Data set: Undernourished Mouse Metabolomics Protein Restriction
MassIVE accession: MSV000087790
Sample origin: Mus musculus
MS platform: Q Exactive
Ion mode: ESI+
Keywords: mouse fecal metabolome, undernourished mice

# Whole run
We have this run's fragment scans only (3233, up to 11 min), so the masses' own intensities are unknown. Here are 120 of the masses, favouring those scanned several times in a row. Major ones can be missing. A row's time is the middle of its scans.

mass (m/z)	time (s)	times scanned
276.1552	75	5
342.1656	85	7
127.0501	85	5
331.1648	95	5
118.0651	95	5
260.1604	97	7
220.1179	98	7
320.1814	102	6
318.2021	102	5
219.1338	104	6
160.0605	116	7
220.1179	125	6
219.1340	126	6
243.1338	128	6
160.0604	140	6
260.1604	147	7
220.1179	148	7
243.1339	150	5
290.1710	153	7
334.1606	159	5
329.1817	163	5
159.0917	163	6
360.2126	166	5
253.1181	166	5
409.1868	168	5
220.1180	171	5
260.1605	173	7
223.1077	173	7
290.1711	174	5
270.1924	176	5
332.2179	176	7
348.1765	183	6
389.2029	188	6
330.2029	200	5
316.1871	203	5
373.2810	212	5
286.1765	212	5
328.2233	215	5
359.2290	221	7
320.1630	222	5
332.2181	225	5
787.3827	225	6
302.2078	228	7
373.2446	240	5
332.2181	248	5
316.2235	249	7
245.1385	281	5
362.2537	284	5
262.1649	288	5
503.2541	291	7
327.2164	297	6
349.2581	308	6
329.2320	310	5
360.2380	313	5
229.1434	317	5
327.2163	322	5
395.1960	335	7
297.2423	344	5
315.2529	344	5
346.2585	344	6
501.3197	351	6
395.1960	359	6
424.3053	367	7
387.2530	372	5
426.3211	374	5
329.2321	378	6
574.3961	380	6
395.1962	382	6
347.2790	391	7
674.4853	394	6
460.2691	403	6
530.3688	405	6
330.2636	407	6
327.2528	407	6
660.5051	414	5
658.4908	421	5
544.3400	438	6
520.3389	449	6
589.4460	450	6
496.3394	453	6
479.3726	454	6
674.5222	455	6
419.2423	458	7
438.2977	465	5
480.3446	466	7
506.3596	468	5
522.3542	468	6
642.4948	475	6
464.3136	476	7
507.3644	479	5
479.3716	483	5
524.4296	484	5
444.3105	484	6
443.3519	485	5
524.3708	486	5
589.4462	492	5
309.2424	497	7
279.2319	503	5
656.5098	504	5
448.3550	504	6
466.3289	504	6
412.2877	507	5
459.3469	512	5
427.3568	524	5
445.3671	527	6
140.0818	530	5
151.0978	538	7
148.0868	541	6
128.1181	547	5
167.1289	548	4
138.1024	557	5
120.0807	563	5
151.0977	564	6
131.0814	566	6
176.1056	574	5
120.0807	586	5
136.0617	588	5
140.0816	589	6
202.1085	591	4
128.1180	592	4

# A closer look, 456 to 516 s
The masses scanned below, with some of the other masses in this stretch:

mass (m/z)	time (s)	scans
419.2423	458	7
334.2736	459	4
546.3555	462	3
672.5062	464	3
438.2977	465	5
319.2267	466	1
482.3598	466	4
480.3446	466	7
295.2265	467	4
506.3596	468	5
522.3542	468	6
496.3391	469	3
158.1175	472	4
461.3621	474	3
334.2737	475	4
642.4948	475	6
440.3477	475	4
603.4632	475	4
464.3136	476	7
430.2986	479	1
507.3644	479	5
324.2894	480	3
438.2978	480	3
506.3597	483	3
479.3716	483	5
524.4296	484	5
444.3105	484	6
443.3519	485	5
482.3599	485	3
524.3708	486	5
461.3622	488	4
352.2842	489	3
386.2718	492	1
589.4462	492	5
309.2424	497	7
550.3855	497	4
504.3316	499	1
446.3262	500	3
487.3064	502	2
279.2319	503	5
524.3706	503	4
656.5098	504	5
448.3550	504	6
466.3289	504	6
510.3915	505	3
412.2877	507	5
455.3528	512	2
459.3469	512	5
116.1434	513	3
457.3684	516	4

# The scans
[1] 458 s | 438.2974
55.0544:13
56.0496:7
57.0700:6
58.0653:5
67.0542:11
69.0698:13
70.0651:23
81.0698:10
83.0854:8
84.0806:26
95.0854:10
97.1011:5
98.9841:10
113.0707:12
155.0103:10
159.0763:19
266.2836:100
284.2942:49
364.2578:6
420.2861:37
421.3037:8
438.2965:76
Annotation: Tentative: LPE O-16:1 (C21H44NO6P, [M+H]+).
Annotated peaks: 438.2965 precursor | 420.2861 C21H43NO5P+ (H2O lost) | 284.2942 C18H38NO+ | 266.2836 C18H36N+ | 155.0103 C3H8O5P+ | 98.9841 H4O4P+ | 97.1011 C7H13+ | 95.0854 C7H11+ | 84.0806 C5H10N+ | 83.0854 C6H11+ | 81.0698 C6H9+

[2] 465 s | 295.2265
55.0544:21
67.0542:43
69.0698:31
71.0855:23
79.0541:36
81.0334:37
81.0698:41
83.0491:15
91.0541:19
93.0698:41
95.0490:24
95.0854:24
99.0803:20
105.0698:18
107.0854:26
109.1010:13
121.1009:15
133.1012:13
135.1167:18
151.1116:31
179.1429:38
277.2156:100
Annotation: Ion formula C18H31O3+; adduct and structure open. Estimated probability 1.00.
Annotated peaks: 277.2156 C18H29O2+ (H2O lost) | 179.1429 C12H19O+ | 151.1116 C10H15O+ | 135.1167 C10H15+ | 133.1012 C10H13+ | 121.1009 C9H13+ | 109.1010 C8H13+ | 107.0854 C8H11+ | 105.0698 C8H9+ | 99.0803 C6H11O+ | 95.0854 C7H11+ | 95.0490 C6H7O+ | 93.0698 C7H9+ | 91.0541 C7H7+ | 83.0491 C5H7O+ | 81.0698 C6H9+ | 81.0334 C5H5O+ | 79.0541 C6H7+ | 71.0855 C5H11+ | 69.0698 C5H9+ | 67.0542 C5H7+ | 55.0544 C4H7+

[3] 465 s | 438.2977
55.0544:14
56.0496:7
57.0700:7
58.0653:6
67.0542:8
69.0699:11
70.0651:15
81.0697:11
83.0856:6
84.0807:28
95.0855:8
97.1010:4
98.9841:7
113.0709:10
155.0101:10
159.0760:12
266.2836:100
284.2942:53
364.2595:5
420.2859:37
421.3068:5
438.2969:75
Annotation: [M+H]+ of C21H44NO6P. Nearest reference: LPE O-16:1; the fit is partial. Double-bond position and branching are not determined.
Annotated peaks: 438.2969 precursor | 420.2859 C21H43NO5P+ (H2O lost) | 364.2595 C18H39NO4P+ (C3H6O2 lost) | 284.2942 C18H38NO+ | 266.2836 C18H36N+ | 155.0101 C3H8O5P+ | 98.9841 H4O4P+ | 97.1010 C7H13+ | 95.0855 C7H11+ | 84.0807 C5H10N+ | 83.0856 C6H11+ | 81.0697 C6H9+

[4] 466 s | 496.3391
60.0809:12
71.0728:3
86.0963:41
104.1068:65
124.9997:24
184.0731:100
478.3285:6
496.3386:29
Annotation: lysophosphatidylcholine; LPC 16:0; C24H50NO7P; [M+H]+.
Annotated peaks: 496.3386 precursor | 478.3285 C24H49NO6P+ (H2O lost) | 184.0731 C5H15NO4P+ | 124.9997 C2H6O4P+ | 104.1068 C5H14NO+ | 86.0963 C5H12N+ | 60.0809 C3H10N+

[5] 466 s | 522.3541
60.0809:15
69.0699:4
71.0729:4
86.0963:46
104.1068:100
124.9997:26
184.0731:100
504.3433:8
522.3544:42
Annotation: Lipid: LPC 18:1 (C26H52NO7P, [M+H]+). The chain is known only by its carbons and double bonds.
Annotated peaks: 522.3544 precursor | 504.3433 C26H51NO6P+ (H2O lost) | 184.0731 C5H15NO4P+ | 124.9997 C2H6O4P+ | 104.1068 C5H14NO+ | 86.0963 C5H12N+ | 60.0809 C3H10N+

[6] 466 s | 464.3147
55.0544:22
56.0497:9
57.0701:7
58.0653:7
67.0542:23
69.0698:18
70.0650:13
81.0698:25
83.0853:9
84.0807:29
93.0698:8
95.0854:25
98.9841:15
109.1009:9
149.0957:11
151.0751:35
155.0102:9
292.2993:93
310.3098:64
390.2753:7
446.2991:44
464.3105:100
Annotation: C23H47NO6P+; most likely C23H46NO6P as [M+H]+. No structure assigned. Estimated probability 0.95. Class: Glycerophospholipids.
Annotated peaks: 464.3105 precursor | 390.2753 C20H41NO4P+ (C3H6O2 lost) | 310.3098 C20H40NO+ | 292.2993 C20H38N+ | 155.0102 C3H8O5P+ | 151.0751 C9H11O2+ | 149.0957 C10H13O+ | 109.1009 C8H13+ | 98.9841 H4O4P+ | 95.0854 C7H11+ | 93.0698 C7H9+ | 84.0807 C5H10N+ | 83.0853 C6H11+ | 81.0698 C6H9+ | 70.0650 C4H8N+ | 69.0698 C5H9+ | 67.0542 C5H7+ | 58.0653 C3H8N+ | 57.0701 C4H9+ | 56.0497 C3H6N+ | 55.0544 C4H7+
Ranked candidates for C23H46NO6P [M+H]+: 13% CCCCCC=CCC=CCCCCCCCCNCCOP(=O)(O)OCC(O)CO (in silico) | 87% other

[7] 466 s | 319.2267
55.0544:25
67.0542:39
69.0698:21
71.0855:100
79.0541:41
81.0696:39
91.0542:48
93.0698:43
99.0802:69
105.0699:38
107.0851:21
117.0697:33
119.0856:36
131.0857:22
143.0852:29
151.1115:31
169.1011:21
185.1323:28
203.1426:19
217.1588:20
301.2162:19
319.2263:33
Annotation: Ion formula C20H31O3+; adduct and structure open. Estimated probability 1.00.
Annotated peaks: 319.2263 precursor | 301.2162 C20H29O2+ (H2O lost) | 217.1588 C15H21O+ | 203.1426 C14H19O+ | 185.1323 C14H17+ | 169.1011 C13H13+ | 151.1115 C10H15O+ | 143.0852 C11H11+ | 131.0857 C10H11+ | 119.0856 C9H11+ | 117.0697 C9H9+ | 107.0851 C8H11+ | 105.0699 C8H9+ | 99.0802 C6H11O+ | 93.0698 C7H9+ | 91.0542 C7H7+ | 81.0696 C6H9+ | 79.0541 C6H7+ | 71.0855 C5H11+ | 69.0698 C5H9+ | 67.0542 C5H7+ | 55.0544 C4H7+

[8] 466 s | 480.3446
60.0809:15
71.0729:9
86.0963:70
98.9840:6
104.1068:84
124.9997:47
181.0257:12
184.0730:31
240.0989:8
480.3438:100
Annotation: Ion formula C24H51NO6P+; adduct and structure open. Estimated probability 1.00.
Annotated peaks: 480.3438 precursor | 240.0989 C8H19NO5P+ | 184.0730 C5H15NO4P+ | 181.0257 C5H10O5P+ | 124.9997 C2H6O4P+ | 104.1068 C5H14NO+ | 98.9840 H4O4P+ | 86.0963 C5H12N+ | 60.0809 C3H10N+

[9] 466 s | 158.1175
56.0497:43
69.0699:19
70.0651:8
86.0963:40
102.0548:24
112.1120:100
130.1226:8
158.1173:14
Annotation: C8H16NO2+; most likely C8H15NO2 as [M+H]+. No structure assigned. Estimated probability 0.87.
Annotated peaks: 158.1173 precursor | 130.1226 C7H16NO+ (CO lost) | 112.1120 C7H14N+ (CH2O2 lost) | 102.0548 C4H8NO2+ (C4H8 lost) | 86.0963 C5H12N+ (C3H4O2 lost) | 70.0651 C4H8N+ (C4H8O2 lost) | 69.0699 C5H9+ (C3H7NO2 lost) | 56.0497 C3H6N+
Ranked candidates for C8H15NO2 [M+H]+: 13% 2-(ethenylamino)-4-methylpentanoic acid, C=CNC(CC(C)C)C(=O)O | 4% 2-methyl-4-(2-methylpropyl)-1,3-oxazolidin-5-one, CC(C)CC1NC(C)OC1=O | 83% other

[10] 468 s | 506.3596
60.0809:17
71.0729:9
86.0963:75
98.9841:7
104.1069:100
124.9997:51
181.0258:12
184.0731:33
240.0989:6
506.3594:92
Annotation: C26H53NO6P+; most likely C26H52NO6P as [M+H]+. No structure assigned. Estimated probability 0.94.
Annotated peaks: 506.3594 precursor | 240.0989 C8H19NO5P+ | 184.0731 C5H15NO4P+ | 181.0258 C5H10O5P+ | 124.9997 C2H6O4P+ | 104.1069 C5H14NO+ | 98.9841 H4O4P+ | 86.0963 C5H12N+ | 60.0809 C3H10N+

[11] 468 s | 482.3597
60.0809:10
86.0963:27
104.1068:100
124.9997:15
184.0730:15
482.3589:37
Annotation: Lipid LPC O-16:0 (C24H52NO6P, [M+H]+), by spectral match.
Annotated peaks: 482.3589 precursor | 184.0730 C5H15NO4P+ | 124.9997 C2H6O4P+ | 104.1068 C5H14NO+ | 86.0963 C5H12N+ | 60.0809 C3H10N+

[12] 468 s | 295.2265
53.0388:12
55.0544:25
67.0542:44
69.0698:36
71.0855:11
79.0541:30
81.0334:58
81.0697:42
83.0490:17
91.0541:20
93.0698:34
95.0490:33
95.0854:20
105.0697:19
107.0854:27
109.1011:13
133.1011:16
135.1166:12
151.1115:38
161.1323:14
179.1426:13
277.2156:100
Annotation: Ion formula C18H31O3+; adduct and structure open. Estimated probability 1.00.
Annotated peaks: 277.2156 C18H29O2+ (H2O lost) | 179.1426 C12H19O+ | 161.1323 C12H17+ | 151.1115 C10H15O+ | 135.1166 C10H15+ | 133.1011 C10H13+ | 109.1011 C8H13+ | 107.0854 C8H11+ | 105.0697 C8H9+ | 95.0854 C7H11+ | 95.0490 C6H7O+ | 93.0698 C7H9+ | 91.0541 C7H7+ | 83.0490 C5H7O+ | 81.0697 C6H9+ | 81.0334 C5H5O+ | 79.0541 C6H7+ | 71.0855 C5H11+ | 69.0698 C5H9+ | 67.0542 C5H7+ | 55.0544 C4H7+ | 53.0388 C4H5+

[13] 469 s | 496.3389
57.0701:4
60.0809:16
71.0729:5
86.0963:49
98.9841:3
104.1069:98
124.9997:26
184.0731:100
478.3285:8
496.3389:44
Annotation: Lipid: LPC 16:0 (C24H50NO7P, [M+H]+).
Annotated peaks: 496.3389 precursor | 478.3285 C24H49NO6P+ (H2O lost) | 184.0731 C5H15NO4P+ | 124.9997 C2H6O4P+ | 104.1069 C5H14NO+ | 86.0963 C5H12N+ | 60.0809 C3H10N+

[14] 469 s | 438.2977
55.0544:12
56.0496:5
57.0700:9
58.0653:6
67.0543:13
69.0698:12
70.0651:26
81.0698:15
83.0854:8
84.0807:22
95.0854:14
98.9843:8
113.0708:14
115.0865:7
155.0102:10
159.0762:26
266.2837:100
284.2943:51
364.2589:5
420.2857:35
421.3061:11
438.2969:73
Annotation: [M+H]+ of C21H44NO6P. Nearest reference: LPE O-16:1; the fit is partial.
Annotated peaks: 438.2969 precursor | 420.2857 C21H43NO5P+ (H2O lost) | 284.2943 C18H38NO+ | 266.2837 C18H36N+ | 155.0102 C3H8O5P+ | 98.9843 H4O4P+ | 95.0854 C7H11+ | 84.0807 C5H10N+ | 83.0854 C6H11+ | 81.0698 C6H9+

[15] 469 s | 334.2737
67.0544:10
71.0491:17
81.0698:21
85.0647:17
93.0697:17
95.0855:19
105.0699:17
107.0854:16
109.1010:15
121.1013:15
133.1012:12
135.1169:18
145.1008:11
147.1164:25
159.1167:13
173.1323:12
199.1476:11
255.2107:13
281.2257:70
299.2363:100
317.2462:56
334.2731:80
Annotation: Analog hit: Digitoxigenin | CC12CCC(O)CC1CCC1C2CCC2(C)C(C3=CC(=O)OC3)CCC12O | [M+NH4]+ | delta -58.0055 | -C2H2O2. That gives C21H32O2 ([M+NH4]+). Treat the relationship as a lead only.
Annotated peaks: 334.2731 precursor | 317.2462 C21H33O2+ (NH3 lost) | 299.2363 C21H31O+ (H2O + NH3 lost) | 281.2257 C21H29+ (2 H2O + NH3 lost) | 159.1167 C12H15+ | 147.1164 C11H15+ | 145.1008 C11H13+ | 135.1169 C10H15+ | 133.1012 C10H13+ | 121.1013 C9H13+ | 109.1010 C8H13+ | 107.0854 C8H11+ | 105.0699 C8H9+ | 95.0855 C7H11+ | 93.0697 C7H9+ | 81.0698 C6H9+ | 67.0544 C5H7+

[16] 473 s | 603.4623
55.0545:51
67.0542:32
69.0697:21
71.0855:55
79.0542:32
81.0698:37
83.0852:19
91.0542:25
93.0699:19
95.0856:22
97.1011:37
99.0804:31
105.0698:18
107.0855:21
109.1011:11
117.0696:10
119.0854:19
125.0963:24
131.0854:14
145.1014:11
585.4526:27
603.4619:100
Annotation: C37H63O6+ fits the precursor's mass; [M+H]+ of C37H62O6. Structure not assigned.
Annotated peaks: 603.4619 precursor | 585.4526 C37H61O5+ (H2O lost) | 145.1014 C11H13+ | 131.0854 C10H11+ | 125.0963 C8H13O+ | 119.0854 C9H11+ | 117.0696 C9H9+ | 109.1011 C8H13+ | 107.0855 C8H11+ | 105.0698 C8H9+ | 99.0804 C6H11O+ | 97.1011 C7H13+ | 95.0856 C7H11+ | 93.0699 C7H9+ | 91.0542 C7H7+ | 83.0852 C6H11+ | 81.0698 C6H9+ | 79.0542 C6H7+ | 71.0855 C5H11+ | 69.0697 C5H9+ | 67.0542 C5H7+ | 55.0545 C4H7+

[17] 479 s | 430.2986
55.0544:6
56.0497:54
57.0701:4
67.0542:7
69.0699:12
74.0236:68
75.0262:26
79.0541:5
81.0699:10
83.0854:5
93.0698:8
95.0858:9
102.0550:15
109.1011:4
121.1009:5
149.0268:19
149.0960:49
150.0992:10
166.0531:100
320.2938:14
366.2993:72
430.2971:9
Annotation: C23H44NO4S+; most likely C23H43NO4S as [M+H]+. No structure assigned. Estimated probability 0.96.
Annotated peaks: 430.2971 precursor | 366.2993 C22H40NO3+ (CH4OS lost) | 320.2938 C21H38NO+ | 166.0531 C5H12NO3S+ | 149.0960 C10H13O+ | 149.0268 C5H9O3S+ | 121.1009 C9H13+ | 109.1011 C8H13+ | 102.0550 C4H8NO2+ | 95.0858 C7H11+ | 93.0698 C7H9+ | 83.0854 C6H11+ | 81.0699 C6H9+ | 79.0541 C6H7+ | 74.0236 C2H4NO2+ | 69.0699 C5H9+ | 67.0542 C5H7+ | 57.0701 C4H9+ | 56.0497 C3H6N+ | 55.0544 C4H7+

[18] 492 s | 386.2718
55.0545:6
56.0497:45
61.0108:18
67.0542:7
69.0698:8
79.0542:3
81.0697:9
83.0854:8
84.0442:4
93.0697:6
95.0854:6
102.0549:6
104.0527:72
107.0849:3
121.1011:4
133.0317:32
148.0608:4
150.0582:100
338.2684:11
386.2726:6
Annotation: C21H40NO3S+; most likely C21H39NO3S as [M+H]+. No structure assigned. Estimated probability 0.99.
Annotated peaks: 386.2726 precursor | 338.2684 C20H36NO3+ (CH4S lost) | 150.0582 C5H12NO2S+ | 133.0317 C5H9O2S+ | 104.0527 C4H10NS+ | 102.0549 C4H8NO2+ | 95.0854 C7H11+ | 93.0697 C7H9+ | 84.0442 C4H6NO+ | 83.0854 C6H11+ | 81.0697 C6H9+ | 69.0698 C5H9+ | 67.0542 C5H7+ | 61.0108 C2H5S+ | 56.0497 C3H6N+ | 55.0545 C4H7+

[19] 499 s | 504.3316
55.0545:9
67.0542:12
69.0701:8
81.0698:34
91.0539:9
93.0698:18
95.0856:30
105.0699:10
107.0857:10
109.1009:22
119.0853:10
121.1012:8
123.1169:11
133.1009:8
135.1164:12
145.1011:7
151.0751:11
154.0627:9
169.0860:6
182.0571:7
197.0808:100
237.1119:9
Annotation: Ion formula C29H46NO6+; adduct and structure open. Estimated probability 0.92.
Annotated peaks: 237.1119 C13H17O4+ | 197.0808 C10H13O4+ | 169.0860 C9H13O3+ | 151.0751 C9H11O2+ | 145.1011 C11H13+ | 135.1164 C10H15+ | 133.1009 C10H13+ | 123.1169 C9H15+ | 121.1012 C9H13+ | 119.0853 C9H11+ | 109.1009 C8H13+ | 107.0857 C8H11+ | 105.0699 C8H9+ | 95.0856 C7H11+ | 93.0698 C7H9+ | 91.0539 C7H7+ | 81.0698 C6H9+ | 69.0701 C5H9+ | 67.0542 C5H7+ | 55.0545 C4H7+

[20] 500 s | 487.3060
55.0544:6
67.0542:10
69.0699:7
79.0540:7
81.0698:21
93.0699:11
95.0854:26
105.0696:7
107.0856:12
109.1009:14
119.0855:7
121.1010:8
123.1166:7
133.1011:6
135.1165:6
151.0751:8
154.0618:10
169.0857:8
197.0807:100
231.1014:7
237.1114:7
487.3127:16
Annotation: Ion formula C29H43O6+; adduct and structure open. Estimated probability 1.00. Class: Prenol lipids.
Annotated peaks: 237.1114 C13H17O4+ | 231.1014 C14H15O3+ | 197.0807 C10H13O4+ | 169.0857 C9H13O3+ | 154.0618 C8H10O3+• | 151.0751 C9H11O2+ | 135.1165 C10H15+ | 133.1011 C10H13+ | 123.1166 C9H15+ | 121.1010 C9H13+ | 119.0855 C9H11+ | 109.1009 C8H13+ | 107.0856 C8H11+ | 105.0696 C8H9+ | 95.0854 C7H11+ | 93.0699 C7H9+ | 81.0698 C6H9+ | 79.0540 C6H7+ | 69.0699 C5H9+ | 67.0542 C5H7+ | 55.0544 C4H7+

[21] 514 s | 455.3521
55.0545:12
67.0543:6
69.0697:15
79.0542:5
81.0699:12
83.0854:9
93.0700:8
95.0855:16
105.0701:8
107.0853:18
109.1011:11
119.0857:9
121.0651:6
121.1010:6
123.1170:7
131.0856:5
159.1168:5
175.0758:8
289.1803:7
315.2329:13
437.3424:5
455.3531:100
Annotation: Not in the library, but it fragments like ergocalciferol (C=C1CCC(O)CC1=CC=C1CCCC2(C)C1CCC2C(C)C=CC(C)C(C)C) offset by +58.0055 = +C2H2O2. Ion C30H47O3+, neutral C30H46O3. The scaffold is a hypothesis.
Annotated peaks: 455.3531 precursor | 437.3424 C30H45O2+ (H2O lost) | 175.0758 C11H11O2+ | 159.1168 C12H15+ | 131.0856 C10H11+ | 123.1170 C9H15+ | 121.1010 C9H13+ | 119.0857 C9H11+ | 109.1011 C8H13+ | 107.0853 C8H11+ | 105.0701 C8H9+ | 95.0855 C7H11+ | 93.0700 C7H9+ | 83.0854 C6H11+ | 81.0699 C6H9+ | 79.0542 C6H7+ | 69.0697 C5H9+ | 67.0543 C5H7+ | 55.0545 C4H7+

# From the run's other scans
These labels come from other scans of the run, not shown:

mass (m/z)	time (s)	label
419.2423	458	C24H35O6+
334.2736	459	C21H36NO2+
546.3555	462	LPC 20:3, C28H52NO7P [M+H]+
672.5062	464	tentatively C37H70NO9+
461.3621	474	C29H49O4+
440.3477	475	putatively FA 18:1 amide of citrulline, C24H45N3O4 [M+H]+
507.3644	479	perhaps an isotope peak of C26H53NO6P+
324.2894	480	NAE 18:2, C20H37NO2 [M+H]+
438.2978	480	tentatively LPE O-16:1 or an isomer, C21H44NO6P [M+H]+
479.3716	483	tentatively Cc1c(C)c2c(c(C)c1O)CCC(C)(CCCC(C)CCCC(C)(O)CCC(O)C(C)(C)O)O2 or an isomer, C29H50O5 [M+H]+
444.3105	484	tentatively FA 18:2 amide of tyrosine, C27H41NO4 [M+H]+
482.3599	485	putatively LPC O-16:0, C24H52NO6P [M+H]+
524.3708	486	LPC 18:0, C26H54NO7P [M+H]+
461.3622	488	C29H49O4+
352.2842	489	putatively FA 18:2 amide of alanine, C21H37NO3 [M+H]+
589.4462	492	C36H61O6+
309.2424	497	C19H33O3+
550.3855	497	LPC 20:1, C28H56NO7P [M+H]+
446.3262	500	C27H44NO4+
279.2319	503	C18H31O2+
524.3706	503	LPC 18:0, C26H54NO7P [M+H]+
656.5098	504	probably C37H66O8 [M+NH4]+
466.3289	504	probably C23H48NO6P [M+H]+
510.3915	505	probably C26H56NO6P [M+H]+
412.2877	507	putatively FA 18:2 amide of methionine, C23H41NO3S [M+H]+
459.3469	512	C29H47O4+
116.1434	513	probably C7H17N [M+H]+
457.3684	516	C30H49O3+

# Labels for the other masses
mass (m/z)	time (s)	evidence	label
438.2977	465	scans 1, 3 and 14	tentatively LPE O-16:1 or an isomer, C21H44NO6P [M+H]+
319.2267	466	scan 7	C20H31O3+
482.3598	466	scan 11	putatively LPC O-16:0, C24H52NO6P [M+H]+
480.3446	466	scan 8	C24H51NO6P+
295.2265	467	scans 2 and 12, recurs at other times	C18H31O3+ (perhaps background, or a peak's tail)
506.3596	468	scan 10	probably C26H52NO6P [M+H]+
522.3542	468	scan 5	LPC 18:1, C26H52NO7P [M+H]+
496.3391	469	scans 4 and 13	LPC 16:0, C24H50NO7P [M+H]+
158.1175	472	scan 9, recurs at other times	probably C8H15NO2 [M+H]+ (perhaps background, or a peak's tail)
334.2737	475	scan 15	probably C21H32O2 [M+NH4]+
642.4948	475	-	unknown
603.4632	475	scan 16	probably C37H62O6 [M+H]+
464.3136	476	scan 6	probably C23H46NO6P [M+H]+
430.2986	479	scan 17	probably C23H43NO4S [M+H]+
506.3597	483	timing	probably [M+H-H2O]+ of the molecule that gives 524.3708 (LPC 18:0)
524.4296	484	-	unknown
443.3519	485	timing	probably [M+H-2H2O]+ of the molecule that gives 479.3716 (C29H50O5)
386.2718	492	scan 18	probably C21H39NO3S [M+H]+
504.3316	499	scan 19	C29H46NO6+
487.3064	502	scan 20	C29H43O6+
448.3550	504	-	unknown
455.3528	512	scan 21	C30H47O3+

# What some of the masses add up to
- At 483 s, 2 masses probably come from one molecule, tentatively Cc1c(C)c2c(c(C)c1O)CCC(C)(CCCC(C)CCCC(C)(O)CCC(O)C(C)(C)O)O2 or an isomer (C29H50O5): 479.3716 [M+H]+ and 443.3519 [M+H-2H2O]+.
- At 486 s, 2 masses probably come from one molecule, LPC 18:0 (C26H54NO7P): 524.3708 [M+H]+ and 506.3597 [M+H-H2O]+.